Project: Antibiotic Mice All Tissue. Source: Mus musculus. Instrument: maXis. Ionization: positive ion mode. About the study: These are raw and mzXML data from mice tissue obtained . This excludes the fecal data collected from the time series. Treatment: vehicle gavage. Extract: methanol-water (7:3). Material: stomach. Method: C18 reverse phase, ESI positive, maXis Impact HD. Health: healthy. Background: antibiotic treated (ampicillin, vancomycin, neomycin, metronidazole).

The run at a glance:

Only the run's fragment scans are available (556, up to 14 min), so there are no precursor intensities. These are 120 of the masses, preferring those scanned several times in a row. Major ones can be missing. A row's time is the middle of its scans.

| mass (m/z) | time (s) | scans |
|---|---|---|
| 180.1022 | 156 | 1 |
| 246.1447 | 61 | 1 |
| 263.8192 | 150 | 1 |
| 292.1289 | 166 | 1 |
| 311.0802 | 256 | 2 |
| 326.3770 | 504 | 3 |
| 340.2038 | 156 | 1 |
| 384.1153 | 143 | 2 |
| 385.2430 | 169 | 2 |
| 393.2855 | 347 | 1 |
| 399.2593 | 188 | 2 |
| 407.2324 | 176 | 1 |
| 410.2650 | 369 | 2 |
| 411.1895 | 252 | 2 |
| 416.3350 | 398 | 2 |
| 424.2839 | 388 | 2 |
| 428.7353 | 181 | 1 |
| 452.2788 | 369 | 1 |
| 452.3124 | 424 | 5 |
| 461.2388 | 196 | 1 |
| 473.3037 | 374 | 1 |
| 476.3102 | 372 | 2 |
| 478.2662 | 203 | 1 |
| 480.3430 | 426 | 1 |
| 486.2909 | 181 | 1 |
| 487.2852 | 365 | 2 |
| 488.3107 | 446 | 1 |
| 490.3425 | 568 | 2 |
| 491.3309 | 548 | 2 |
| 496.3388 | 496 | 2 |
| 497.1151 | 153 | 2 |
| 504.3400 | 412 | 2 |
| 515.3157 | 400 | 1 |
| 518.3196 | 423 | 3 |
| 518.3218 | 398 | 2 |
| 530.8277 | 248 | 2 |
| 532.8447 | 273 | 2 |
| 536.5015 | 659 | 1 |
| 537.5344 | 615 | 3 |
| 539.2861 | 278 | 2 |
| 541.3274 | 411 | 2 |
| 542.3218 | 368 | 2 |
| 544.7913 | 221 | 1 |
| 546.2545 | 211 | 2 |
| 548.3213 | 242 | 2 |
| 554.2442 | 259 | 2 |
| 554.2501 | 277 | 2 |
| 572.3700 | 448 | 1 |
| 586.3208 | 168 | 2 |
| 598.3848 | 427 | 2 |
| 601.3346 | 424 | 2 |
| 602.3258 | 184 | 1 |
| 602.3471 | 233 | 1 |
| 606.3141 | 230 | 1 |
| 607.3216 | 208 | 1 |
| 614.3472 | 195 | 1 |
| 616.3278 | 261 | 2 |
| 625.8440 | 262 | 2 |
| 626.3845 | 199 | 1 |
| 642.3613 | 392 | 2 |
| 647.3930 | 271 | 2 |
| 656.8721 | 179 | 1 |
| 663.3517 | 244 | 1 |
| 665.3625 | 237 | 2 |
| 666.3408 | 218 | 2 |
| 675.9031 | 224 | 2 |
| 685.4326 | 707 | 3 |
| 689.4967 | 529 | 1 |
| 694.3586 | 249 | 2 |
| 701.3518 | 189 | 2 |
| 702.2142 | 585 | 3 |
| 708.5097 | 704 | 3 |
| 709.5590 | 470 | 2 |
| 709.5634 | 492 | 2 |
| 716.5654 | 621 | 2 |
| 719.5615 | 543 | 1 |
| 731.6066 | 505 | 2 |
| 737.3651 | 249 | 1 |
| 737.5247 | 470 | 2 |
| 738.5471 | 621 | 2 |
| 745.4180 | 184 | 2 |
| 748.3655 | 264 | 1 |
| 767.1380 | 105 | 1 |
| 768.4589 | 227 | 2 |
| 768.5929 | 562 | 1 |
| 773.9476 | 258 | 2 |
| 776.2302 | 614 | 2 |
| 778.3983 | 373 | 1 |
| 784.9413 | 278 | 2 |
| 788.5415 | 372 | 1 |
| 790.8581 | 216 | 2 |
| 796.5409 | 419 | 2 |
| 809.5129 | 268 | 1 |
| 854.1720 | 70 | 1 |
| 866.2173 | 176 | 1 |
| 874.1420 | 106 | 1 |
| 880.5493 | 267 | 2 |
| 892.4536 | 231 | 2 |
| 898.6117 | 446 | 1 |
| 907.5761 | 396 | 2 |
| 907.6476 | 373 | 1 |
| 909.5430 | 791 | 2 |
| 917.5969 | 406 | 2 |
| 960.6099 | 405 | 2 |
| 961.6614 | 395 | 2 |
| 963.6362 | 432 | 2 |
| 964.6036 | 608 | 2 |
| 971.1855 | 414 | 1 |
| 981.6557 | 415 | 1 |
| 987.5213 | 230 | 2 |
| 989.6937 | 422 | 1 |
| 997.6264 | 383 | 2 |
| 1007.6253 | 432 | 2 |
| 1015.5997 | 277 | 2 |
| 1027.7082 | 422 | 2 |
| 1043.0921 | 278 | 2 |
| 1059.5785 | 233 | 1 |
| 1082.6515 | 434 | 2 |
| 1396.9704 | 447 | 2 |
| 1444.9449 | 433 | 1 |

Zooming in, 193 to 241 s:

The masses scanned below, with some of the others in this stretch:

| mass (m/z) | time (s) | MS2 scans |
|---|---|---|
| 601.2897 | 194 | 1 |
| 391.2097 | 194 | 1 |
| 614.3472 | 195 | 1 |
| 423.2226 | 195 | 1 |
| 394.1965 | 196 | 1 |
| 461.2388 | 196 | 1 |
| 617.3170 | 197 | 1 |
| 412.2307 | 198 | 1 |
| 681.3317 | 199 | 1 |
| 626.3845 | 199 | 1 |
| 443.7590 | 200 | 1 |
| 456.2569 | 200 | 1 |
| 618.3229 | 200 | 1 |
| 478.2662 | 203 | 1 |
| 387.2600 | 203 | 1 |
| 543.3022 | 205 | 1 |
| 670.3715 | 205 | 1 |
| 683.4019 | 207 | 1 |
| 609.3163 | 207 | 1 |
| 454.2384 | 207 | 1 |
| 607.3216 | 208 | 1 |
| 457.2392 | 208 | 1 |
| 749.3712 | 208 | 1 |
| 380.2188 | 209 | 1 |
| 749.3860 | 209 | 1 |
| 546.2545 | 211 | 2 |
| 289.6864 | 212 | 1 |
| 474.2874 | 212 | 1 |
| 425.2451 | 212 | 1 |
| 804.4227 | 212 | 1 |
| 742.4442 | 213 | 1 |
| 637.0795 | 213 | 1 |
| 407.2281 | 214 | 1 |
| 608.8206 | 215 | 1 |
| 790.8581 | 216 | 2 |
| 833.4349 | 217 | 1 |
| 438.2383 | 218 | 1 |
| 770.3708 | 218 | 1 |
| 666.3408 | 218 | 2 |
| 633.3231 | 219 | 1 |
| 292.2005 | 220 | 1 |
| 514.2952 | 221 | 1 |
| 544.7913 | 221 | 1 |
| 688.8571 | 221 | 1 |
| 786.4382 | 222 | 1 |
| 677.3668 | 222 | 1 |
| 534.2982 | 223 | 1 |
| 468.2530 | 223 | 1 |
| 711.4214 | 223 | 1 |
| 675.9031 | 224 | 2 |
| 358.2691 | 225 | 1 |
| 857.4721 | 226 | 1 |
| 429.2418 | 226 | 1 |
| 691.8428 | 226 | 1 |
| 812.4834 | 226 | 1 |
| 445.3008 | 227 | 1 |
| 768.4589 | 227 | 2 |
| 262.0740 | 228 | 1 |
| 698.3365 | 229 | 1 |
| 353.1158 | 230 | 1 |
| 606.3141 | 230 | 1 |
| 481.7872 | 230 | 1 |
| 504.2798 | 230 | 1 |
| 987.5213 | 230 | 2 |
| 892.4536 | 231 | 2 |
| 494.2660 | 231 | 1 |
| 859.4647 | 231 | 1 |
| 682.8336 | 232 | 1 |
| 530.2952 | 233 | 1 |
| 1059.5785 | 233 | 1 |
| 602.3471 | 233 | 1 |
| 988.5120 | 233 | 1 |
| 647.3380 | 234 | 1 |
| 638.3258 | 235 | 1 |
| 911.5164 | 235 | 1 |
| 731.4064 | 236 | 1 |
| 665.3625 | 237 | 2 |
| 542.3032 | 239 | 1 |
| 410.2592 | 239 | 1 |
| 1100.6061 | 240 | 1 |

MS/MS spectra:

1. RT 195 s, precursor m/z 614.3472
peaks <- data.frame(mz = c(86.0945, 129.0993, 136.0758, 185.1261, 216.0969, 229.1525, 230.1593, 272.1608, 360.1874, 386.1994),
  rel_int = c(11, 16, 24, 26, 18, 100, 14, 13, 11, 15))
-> Fragments with one fitting formula: 136.0758 C8H10NO+. Often a marker: 136.0758 (tyrosine immonium); isomers are possible.

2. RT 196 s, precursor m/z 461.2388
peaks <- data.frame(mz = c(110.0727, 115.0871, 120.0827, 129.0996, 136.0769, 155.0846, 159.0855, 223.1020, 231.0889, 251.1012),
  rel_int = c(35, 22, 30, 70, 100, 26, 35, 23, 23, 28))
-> Fragments with one fitting formula: 155.0846 C12H11+, 115.0871 C5H11N2O+.

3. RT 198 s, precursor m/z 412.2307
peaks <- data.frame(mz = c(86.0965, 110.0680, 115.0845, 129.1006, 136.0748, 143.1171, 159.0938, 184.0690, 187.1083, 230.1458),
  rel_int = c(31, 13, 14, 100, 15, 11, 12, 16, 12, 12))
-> Fragments with one fitting formula: 86.0965 C5H12N+. Often a marker: 86.0965 (leucine or isoleucine immonium); isomers are possible.

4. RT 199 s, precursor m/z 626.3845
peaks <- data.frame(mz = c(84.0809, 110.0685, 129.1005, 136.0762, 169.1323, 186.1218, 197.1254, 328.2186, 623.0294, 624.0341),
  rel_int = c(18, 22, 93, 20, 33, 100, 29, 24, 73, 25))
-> Tentative composition C29H52N7O8+. This scan alone may not settle the call. Confidence 0.73.
Peaks:
  84.0809 C5H10N+
  136.0762 C8H10NO+
  169.1323 C9H17N2O+
  197.1254 C8H15N5O+•
  328.2186 C11H30N5O6+

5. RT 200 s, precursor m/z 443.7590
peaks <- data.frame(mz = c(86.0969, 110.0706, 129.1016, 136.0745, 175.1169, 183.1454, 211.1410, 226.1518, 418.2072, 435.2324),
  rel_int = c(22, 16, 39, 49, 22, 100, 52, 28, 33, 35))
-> Fragments with one fitting formula: 86.0969 C5H12N+. Often a marker: 86.0969 (leucine or isoleucine immonium); isomers are possible.

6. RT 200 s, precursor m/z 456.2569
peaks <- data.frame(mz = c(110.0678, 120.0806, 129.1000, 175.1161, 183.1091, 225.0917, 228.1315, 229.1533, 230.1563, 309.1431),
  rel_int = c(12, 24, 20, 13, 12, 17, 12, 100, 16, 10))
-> Fragments with one fitting formula: 120.0806 C8H10N+. Often a marker: 120.0806 (phenylalanine immonium); isomers are possible.

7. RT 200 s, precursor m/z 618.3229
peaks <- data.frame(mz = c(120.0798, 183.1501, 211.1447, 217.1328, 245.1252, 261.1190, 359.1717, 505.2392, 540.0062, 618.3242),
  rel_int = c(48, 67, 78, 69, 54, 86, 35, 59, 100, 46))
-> Likely formula C29H43N7O8 ([M+H]+, ion C29H44N7O8+). Confidence 0.97. Class: Polypeptides.
Peaks:
  120.0798 C8H10N+
  211.1447 C11H19N2O2+
  217.1328 C13H17N2O+
  261.1190 C9H17N4O5+
  618.3242 C29H44N7O8+ precursor
Candidates for C29H43N7O8 [M+H]+, with the chance of each:
  CCC(C)C(N)C(=O)N1CCCC1C(=O)NC(Cc1ccccc1)C(=O)NC(CC(N)=O)C(=O)NC(CCC(N)=O)C(=O)O (in silico): 0.11
  other: 0.89

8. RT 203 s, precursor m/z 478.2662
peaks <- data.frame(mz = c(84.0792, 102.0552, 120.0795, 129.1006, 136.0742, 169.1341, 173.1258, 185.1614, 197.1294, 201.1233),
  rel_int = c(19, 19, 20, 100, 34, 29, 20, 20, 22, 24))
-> Fragments with one fitting formula: 169.1341 C9H17N2O+, 102.0552 C4H8NO2+.

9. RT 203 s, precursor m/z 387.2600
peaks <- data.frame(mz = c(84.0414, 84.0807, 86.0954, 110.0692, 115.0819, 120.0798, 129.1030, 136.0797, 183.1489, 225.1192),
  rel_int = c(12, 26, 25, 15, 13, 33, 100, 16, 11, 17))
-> Tentative composition C18H35N4O5+. Confidence 0.52.
Peaks:
  84.0807 C5H10N+
  86.0954 C5H12N+
  120.0798 C8H10N+
  129.1030 C6H13N2O+
  183.1489 C10H19N2O+
  225.1192 C6H17N4O5+
Candidates for C18H34N4O5 [M+H]+, with the chance of each:
  Circinamide, CC(C)CC(NC(=O)C1OC1C(=O)O)C(=O)N(CCCCN)CCCCN: 0.06
  CCC(C)C(NC(=O)C1OC1C(=O)O)C(=O)N(CCCCN)CCCCN: 0.05
  other: 0.89

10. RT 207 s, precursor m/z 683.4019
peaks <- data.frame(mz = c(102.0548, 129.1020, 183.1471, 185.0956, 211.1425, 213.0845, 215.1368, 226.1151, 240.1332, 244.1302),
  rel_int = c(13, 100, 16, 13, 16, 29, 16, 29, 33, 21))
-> Fragments with one fitting formula: 102.0548 C4H8NO2+.

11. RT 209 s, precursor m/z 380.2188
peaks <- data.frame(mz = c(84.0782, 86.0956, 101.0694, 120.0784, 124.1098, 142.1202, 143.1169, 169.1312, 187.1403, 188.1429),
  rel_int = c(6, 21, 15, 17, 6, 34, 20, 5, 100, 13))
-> Tentative composition C19H30N3O5+. This scan alone may not settle the call. Some main peaks are unassigned, so the spectrum may be mixed.

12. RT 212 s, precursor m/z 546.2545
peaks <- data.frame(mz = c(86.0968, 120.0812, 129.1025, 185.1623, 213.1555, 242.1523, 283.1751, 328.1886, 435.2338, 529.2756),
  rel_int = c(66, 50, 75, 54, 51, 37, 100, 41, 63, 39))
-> Fragments with one fitting formula: 129.1025 C6H13N2O+, 120.0812 C8H10N+, 86.0968 C5H12N+. Often a marker: 120.0812 (phenylalanine immonium), 86.0968 (leucine or isoleucine immonium); isomers are possible.

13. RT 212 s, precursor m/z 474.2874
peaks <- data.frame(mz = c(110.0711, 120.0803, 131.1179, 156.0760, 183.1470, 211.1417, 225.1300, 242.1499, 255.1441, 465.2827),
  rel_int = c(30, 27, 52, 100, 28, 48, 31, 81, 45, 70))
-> Fragments with one fitting formula: 120.0803 C8H10N+. Often a marker: 120.0803 (phenylalanine immonium); isomers are possible.

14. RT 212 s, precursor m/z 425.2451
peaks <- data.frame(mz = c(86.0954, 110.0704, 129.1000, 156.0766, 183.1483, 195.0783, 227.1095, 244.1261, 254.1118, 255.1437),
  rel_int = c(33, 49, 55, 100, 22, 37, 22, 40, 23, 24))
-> Fragments with one fitting formula: 86.0954 C5H12N+. Often a marker: 86.0954 (leucine or isoleucine immonium); isomers are possible.

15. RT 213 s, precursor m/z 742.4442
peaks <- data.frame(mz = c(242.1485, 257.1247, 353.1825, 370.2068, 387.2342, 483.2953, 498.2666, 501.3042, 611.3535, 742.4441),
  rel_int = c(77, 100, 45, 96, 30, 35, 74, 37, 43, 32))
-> Likely formula C33H59N9O10 ([M+H]+, ion C33H60N9O10+). Confidence 0.83.
Peaks:
  242.1485 C11H20N3O3+
  483.2953 C26H43O8+
  742.4441 C33H60N9O10+ precursor

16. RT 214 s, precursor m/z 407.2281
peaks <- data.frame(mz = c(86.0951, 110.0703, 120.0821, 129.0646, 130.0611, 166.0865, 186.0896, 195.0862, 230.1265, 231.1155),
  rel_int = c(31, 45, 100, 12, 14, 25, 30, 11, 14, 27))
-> Tentative composition C20H31N4O5+. Confidence 0.59.
Peaks:
  86.0951 C5H12N+
  110.0703 C5H8N3+
  129.0646 C5H9N2O2+
  130.0611 C4H8N3O2+
  166.0865 C9H12NO2+
  195.0862 C8H11N4O2+
  230.1265 C13H16N3O+
  231.1155 C18H15+
Candidates for C20H30N4O5 [M+H]+, with the chance of each:
  Leu-Gln-Phe, CC(C)CC(N)C(=O)NC(CCC(N)=O)C(=O)NC(Cc1ccccc1)C(=O)O: 0.08
  Gln-Leu-Phe, CC(C)CC(NC(=O)C(N)CCC(N)=O)C(=O)NC(Cc1ccccc1)C(=O)O: 0.05
  Leu-Phe-Gln, CC(C)CC(N)C(=O)NC(Cc1ccccc1)C(=O)NC(CCC(N)=O)C(=O)O: 0.04
  CC(C)CC(NC(=O)C(Cc1ccccc1)NC(=O)CNC(=O)C(C)N)C(=O)O: 0.03
  other: 0.80

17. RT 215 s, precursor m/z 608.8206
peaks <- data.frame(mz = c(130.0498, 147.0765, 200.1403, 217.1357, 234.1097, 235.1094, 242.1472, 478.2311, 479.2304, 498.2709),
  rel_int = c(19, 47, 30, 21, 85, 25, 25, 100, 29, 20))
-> Fragments with one fitting formula: 130.0498 C5H8NO3+.

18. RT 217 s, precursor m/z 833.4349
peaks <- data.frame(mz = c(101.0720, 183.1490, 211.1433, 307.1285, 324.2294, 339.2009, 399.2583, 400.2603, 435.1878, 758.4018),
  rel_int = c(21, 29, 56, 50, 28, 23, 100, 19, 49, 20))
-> Losses from the precursor: C2H5NO2 to 758.4018.

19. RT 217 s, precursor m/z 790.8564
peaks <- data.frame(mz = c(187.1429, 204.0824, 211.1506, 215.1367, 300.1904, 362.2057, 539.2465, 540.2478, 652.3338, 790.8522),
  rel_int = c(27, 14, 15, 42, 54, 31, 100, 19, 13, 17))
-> Not annotated.

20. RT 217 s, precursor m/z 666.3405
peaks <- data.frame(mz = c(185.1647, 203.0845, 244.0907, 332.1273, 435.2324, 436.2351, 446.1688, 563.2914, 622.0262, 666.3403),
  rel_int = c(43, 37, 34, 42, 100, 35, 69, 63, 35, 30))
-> Not annotated.

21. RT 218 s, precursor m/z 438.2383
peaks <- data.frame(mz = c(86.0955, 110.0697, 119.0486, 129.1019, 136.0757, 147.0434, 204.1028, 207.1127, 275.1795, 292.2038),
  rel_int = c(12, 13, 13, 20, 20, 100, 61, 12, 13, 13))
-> Likely Dicoumaroyl Spermidine, O=C(C=Cc1ccc(O)cc1)NCCCCNCCCNC(=O)C=Cc1ccc(O)cc1 (C25H31N3O4, [M+H]+). Confidence 0.78.
Peaks:
  86.0955 C5H12N+
  110.0697 C5H8N3+
  119.0486 C8H7O+ (*C=Cc1ccc(O)cc1)
  129.1019 C6H13N2O+
  136.0757 C8H10NO+
  147.0434 C9H7O2+ coumaroyl acylium
  204.1028 C12H14NO2+ (*CCCNC(=O)C=Cc1ccc(O)cc1)
  207.1127 C11H15N2O2+
  275.1795 C21H23+
  292.2038 C21H26N+
Candidates for C25H31N3O4 [M+H]+, with the chance of each:
  Dicoumaroyl Spermidine, O=C(C=Cc1ccc(O)cc1)NCCCCNCCCNC(=O)C=Cc1ccc(O)cc1: 0.78
  other: 0.22

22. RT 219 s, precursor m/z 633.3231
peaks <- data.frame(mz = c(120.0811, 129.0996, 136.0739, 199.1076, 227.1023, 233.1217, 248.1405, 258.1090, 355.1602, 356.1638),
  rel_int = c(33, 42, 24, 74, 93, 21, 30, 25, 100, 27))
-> Fragments with one fitting formula: 120.0811 C8H10N+. Often a marker: 120.0811 (phenylalanine immonium); isomers are possible.

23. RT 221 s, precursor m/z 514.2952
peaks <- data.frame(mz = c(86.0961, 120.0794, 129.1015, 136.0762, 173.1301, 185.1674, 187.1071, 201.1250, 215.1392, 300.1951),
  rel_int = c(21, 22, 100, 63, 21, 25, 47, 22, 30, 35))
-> Fragments with one fitting formula: 136.0762 C8H10NO+, 86.0961 C5H12N+. Often a marker: 136.0762 (tyrosine immonium), 86.0961 (leucine or isoleucine immonium); isomers are possible.

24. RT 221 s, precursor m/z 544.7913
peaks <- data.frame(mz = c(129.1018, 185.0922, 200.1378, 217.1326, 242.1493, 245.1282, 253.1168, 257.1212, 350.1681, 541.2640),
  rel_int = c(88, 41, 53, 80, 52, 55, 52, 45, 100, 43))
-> No confident match or formula.

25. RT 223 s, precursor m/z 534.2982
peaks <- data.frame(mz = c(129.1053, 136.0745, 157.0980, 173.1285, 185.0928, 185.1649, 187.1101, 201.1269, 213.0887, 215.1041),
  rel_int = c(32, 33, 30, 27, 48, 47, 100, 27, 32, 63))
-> No confident match or formula.

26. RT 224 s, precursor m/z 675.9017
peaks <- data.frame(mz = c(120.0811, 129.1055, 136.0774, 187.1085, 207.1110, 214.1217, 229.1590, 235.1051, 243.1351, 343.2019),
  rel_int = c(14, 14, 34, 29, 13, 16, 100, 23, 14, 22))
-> Fragments with one fitting formula: 120.0811 C8H10N+.

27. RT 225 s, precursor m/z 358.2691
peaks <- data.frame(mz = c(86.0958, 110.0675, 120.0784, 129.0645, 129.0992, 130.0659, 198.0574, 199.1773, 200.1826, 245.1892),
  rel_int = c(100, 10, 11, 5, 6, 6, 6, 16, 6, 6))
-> Likely formula C18H35N3O4 ([M+H]+, ion C18H36N3O4+). Confidence 0.78.
Peaks:
  86.0958 C5H12N+
  129.0645 C5H9N2O2+
  130.0659 C9H8N+
  245.1892 C17H25O+
Candidates for C18H35N3O4 [M+H]+, with the chance of each:
  Leu-leu-leu, CC(C)CC(N)C(=O)NC(CC(C)C)C(=O)NC(CC(C)C)C(=O)O: 0.23
  Ile-Ile-Ile, CCC(C)C(N)C(=O)NC(C(=O)NC(C(=O)O)C(C)CC)C(C)CC: 0.15
  Leu-Ile-Ile, CCC(C)C(NC(=O)C(NC(=O)C(N)CC(C)C)C(C)CC)C(=O)O: 0.04
  Ile-Ile-Leu, CCC(C)C(N)C(=O)NC(C(=O)NC(CC(C)C)C(=O)O)C(C)CC: 0.04
  Leu-Ile-Leu, CCC(C)C(NC(=O)C(N)CC(C)C)C(=O)NC(CC(C)C)C(=O)O: 0.04
  other: 0.50

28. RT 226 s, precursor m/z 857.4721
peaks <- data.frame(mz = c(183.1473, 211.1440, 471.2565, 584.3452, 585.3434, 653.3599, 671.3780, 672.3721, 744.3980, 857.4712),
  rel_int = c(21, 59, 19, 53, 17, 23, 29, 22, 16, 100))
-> Tentative composition C42H65N8O11+. Confidence 0.69.
Peaks:
  211.1440 C11H19N2O2+
  744.3980 C41H54N5O8+
  857.4712 C42H65N8O11+ precursor

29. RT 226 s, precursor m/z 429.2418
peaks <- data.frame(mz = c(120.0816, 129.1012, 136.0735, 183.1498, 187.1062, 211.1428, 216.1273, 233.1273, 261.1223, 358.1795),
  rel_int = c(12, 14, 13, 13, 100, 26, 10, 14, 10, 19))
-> Fragments with one fitting formula: 120.0816 C8H10N+.

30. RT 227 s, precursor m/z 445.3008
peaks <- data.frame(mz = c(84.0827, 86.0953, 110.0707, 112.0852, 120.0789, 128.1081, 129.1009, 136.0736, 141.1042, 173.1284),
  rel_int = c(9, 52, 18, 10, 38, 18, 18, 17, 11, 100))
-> Likely formula C21H40N4O6 ([M+H]+, ion C21H41N4O6+). This scan alone may not settle the call. Confidence 0.89.
Peaks:
  86.0953 C5H12N+
  110.0707 C5H8N3+
  129.1009 C6H13N2O+
  173.1284 C8H17N2O2+

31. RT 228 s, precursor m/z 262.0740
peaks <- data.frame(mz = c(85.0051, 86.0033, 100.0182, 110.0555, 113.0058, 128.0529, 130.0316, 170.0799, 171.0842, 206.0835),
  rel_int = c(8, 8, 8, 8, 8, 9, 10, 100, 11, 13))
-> Ranked ion formulas (unconfirmed): C10H16NO5S+, score 0.44.

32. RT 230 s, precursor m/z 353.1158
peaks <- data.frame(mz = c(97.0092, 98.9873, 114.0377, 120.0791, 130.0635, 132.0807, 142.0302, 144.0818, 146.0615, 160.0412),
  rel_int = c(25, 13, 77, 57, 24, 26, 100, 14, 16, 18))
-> Tentative composition C16H21N2O5S+. This scan alone may not settle the call.

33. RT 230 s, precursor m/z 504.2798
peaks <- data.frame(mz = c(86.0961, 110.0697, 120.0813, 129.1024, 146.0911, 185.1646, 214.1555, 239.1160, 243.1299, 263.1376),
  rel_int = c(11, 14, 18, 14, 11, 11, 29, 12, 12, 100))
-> Tentative composition C25H38N5O6+. Confidence 0.67.
Peaks:
  86.0961 C5H12N+
  110.0697 C5H8N3+
  120.0813 C8H10N+
  129.1024 C6H13N2O+
  146.0911 C5H12N3O2+
  185.1646 C10H21N2O+
  239.1160 C15H15N2O+
  243.1299 C6H19N4O6+
  263.1376 C14H19N2O3+

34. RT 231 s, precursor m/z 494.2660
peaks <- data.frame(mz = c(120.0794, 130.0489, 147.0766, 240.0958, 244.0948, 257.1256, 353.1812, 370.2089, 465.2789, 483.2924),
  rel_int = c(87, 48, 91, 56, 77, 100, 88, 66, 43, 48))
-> Unassigned.

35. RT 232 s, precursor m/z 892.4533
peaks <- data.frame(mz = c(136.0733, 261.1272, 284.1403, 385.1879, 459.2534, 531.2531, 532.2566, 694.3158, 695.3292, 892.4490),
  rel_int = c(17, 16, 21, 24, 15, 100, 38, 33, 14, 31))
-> Likely formula C44H61N9O11 ([M+H]+, ion C44H62N9O11+). Confidence 0.76.
Candidates for C44H61N9O11 [M+H]+, with the chance of each:
  CC(C)C(N)C(=O)NC(C(=O)NC(Cc1ccc(O)cc1)C(=O)N1CCCC1C(=O)NC(Cc1c[nH]c2ccccc12)C(=O)NC(C(=O)NC(CCC(N)=O)C(=O)O)C(C)O)C(C)C: 0.44
  CC(C)C(N)C(=O)NC(C(=O)NC(Cc1ccc(O)cc1)C(=O)N1CCCC1C(=O)NC(Cc1c[nH]c2ccccc12)C(=O)NC(C(=O)NC(CCC(=O)O)C(N)=O)C(C)O)C(C)C (in silico): 0.05
  other: 0.51

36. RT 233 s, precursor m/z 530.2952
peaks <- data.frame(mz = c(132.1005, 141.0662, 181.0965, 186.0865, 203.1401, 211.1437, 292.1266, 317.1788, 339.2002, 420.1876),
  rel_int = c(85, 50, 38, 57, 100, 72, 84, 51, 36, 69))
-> No annotation.

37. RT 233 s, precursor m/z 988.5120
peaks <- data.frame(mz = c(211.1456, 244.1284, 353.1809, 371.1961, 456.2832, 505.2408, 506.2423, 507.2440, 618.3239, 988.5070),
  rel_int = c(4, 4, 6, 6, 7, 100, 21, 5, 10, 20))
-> Tentative composition C48H78NO20+. Confidence 0.52.
Peaks:
  353.1809 C15H29O9+
  505.2408 C27H37O9+
  618.3239 C33H48NO10+
  988.5070 C48H78NO20+ precursor

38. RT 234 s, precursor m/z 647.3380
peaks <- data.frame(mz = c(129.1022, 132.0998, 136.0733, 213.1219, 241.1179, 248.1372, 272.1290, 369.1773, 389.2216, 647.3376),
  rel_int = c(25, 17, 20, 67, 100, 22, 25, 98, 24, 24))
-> Tentative composition C31H47N6O9+. This spectrum alone may not be enough to confirm it. Confidence 0.63.
Peaks:
  129.1022 C6H13N2O+
  213.1219 C10H17N2O3+
  272.1290 C16H18NO3+
  647.3376 C31H47N6O9+ precursor

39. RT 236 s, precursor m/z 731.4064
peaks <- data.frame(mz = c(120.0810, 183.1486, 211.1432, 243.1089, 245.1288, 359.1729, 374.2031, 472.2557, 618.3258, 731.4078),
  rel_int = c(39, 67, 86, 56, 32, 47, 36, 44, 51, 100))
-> [M+H]+ of C35H54N8O9; a weak lead is CC(C)CC(N)C(=O)N1CCCC1C(=O)NC(Cc1ccccc1)C(=O)NC(CC(N)=O)C(=O)NC(CCC(N)=O)C(=O)NC(CC(C)C)C(=O)O or something close to it. Confidence 0.51.
Peaks:
  120.0810 C8H10N+
  183.1486 C10H19N2O+
  211.1432 C11H19N2O2+
  245.1288 C14H17N2O2+
  374.2031 C15H28N5O6+
  731.4078 C35H55N8O9+ precursor
Candidates for C35H54N8O9 [M+H]+, with the chance of each:
  CC(C)CC(N)C(=O)N1CCCC1C(=O)NC(Cc1ccccc1)C(=O)NC(CC(N)=O)C(=O)NC(CCC(N)=O)C(=O)NC(CC(C)C)C(=O)O: 0.26
  other: 0.74

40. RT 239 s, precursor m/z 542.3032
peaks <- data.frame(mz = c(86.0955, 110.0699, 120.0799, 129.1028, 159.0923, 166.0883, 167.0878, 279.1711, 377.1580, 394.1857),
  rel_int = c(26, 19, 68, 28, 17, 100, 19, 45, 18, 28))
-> Fragments with one fitting formula: 129.1028 C6H13N2O+, 120.0799 C8H10N+, 86.0955 C5H12N+. Often a marker: 120.0799 (phenylalanine immonium), 86.0955 (leucine or isoleucine immonium); isomers are possible.

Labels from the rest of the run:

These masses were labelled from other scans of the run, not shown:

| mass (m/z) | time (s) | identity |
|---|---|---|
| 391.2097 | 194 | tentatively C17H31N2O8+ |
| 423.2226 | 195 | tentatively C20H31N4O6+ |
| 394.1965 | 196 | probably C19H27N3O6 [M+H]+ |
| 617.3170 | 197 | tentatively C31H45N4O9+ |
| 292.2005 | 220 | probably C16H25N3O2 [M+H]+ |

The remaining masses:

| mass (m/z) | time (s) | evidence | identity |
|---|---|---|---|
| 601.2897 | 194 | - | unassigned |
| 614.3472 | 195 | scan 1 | unassigned |
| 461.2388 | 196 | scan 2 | unassigned |
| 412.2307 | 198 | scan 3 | unassigned |
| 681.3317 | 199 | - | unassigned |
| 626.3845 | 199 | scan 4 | tentatively C29H52N7O8+ |
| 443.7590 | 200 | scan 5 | unassigned |
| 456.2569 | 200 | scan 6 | unassigned |
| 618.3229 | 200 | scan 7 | probably C29H43N7O8 [M+H]+ |
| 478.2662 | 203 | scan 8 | unassigned |
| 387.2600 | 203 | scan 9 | tentatively C18H35N4O5+ |
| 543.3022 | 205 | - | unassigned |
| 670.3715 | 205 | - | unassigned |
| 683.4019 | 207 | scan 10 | unassigned |
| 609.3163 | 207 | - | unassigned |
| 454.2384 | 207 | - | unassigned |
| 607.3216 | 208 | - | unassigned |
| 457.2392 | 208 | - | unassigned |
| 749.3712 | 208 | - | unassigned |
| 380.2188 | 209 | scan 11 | tentatively C19H30N3O5+ (the spectrum may be mixed) |
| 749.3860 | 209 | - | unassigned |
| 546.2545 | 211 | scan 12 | unassigned |
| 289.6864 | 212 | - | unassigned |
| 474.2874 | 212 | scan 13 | unassigned |
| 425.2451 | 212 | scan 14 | unassigned |
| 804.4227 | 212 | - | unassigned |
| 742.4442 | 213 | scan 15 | probably C33H59N9O10 [M+H]+ |
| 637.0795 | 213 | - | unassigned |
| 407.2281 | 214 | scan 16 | tentatively C20H31N4O5+ |
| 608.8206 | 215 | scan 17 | unassigned |
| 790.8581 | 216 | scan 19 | unassigned |
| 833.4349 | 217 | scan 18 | unassigned |
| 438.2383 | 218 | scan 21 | likely Dicoumaroyl Spermidine, C25H31N3O4 [M+H]+ |
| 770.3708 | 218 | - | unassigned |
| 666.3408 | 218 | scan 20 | unassigned |
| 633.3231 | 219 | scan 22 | unassigned |
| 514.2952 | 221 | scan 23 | unassigned |
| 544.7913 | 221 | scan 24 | unassigned |
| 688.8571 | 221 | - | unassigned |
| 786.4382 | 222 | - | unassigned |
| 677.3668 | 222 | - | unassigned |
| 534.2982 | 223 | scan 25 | unassigned |
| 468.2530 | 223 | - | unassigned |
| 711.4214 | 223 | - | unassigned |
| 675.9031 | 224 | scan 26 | unassigned |
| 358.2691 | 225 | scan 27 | probably C18H35N3O4 [M+H]+ |
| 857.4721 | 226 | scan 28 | tentatively C42H65N8O11+ |
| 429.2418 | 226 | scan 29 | unassigned |
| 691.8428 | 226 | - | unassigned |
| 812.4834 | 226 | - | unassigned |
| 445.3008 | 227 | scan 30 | probably C21H40N4O6 [M+H]+ |
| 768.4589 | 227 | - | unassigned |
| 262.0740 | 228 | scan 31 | unassigned |
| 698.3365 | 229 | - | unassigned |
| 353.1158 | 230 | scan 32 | tentatively C16H21N2O5S+ |
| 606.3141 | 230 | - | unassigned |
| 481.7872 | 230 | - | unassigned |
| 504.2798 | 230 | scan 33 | tentatively C25H38N5O6+ |
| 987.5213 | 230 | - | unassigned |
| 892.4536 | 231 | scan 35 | probably C44H61N9O11 [M+H]+ |
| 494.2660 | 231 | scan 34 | unassigned |
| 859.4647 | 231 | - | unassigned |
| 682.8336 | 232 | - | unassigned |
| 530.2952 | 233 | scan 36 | unassigned |
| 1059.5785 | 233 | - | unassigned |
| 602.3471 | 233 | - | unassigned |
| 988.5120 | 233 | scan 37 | tentatively C48H78NO20+ |
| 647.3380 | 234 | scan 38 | tentatively C31H47N6O9+ |
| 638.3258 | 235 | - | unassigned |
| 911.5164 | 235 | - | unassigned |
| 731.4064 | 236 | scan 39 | tentatively CC(C)CC(N)C(=O)N1CCCC1C(=O)NC(Cc1ccccc1)C(=O)NC(CC(N)=O)C(=O)NC(CCC(N)=O)C(=O)NC(CC(C)C)C(=O)O or an isomer, C35H54N8O9 [M+H]+ |
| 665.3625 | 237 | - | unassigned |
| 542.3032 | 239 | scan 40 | unassigned |
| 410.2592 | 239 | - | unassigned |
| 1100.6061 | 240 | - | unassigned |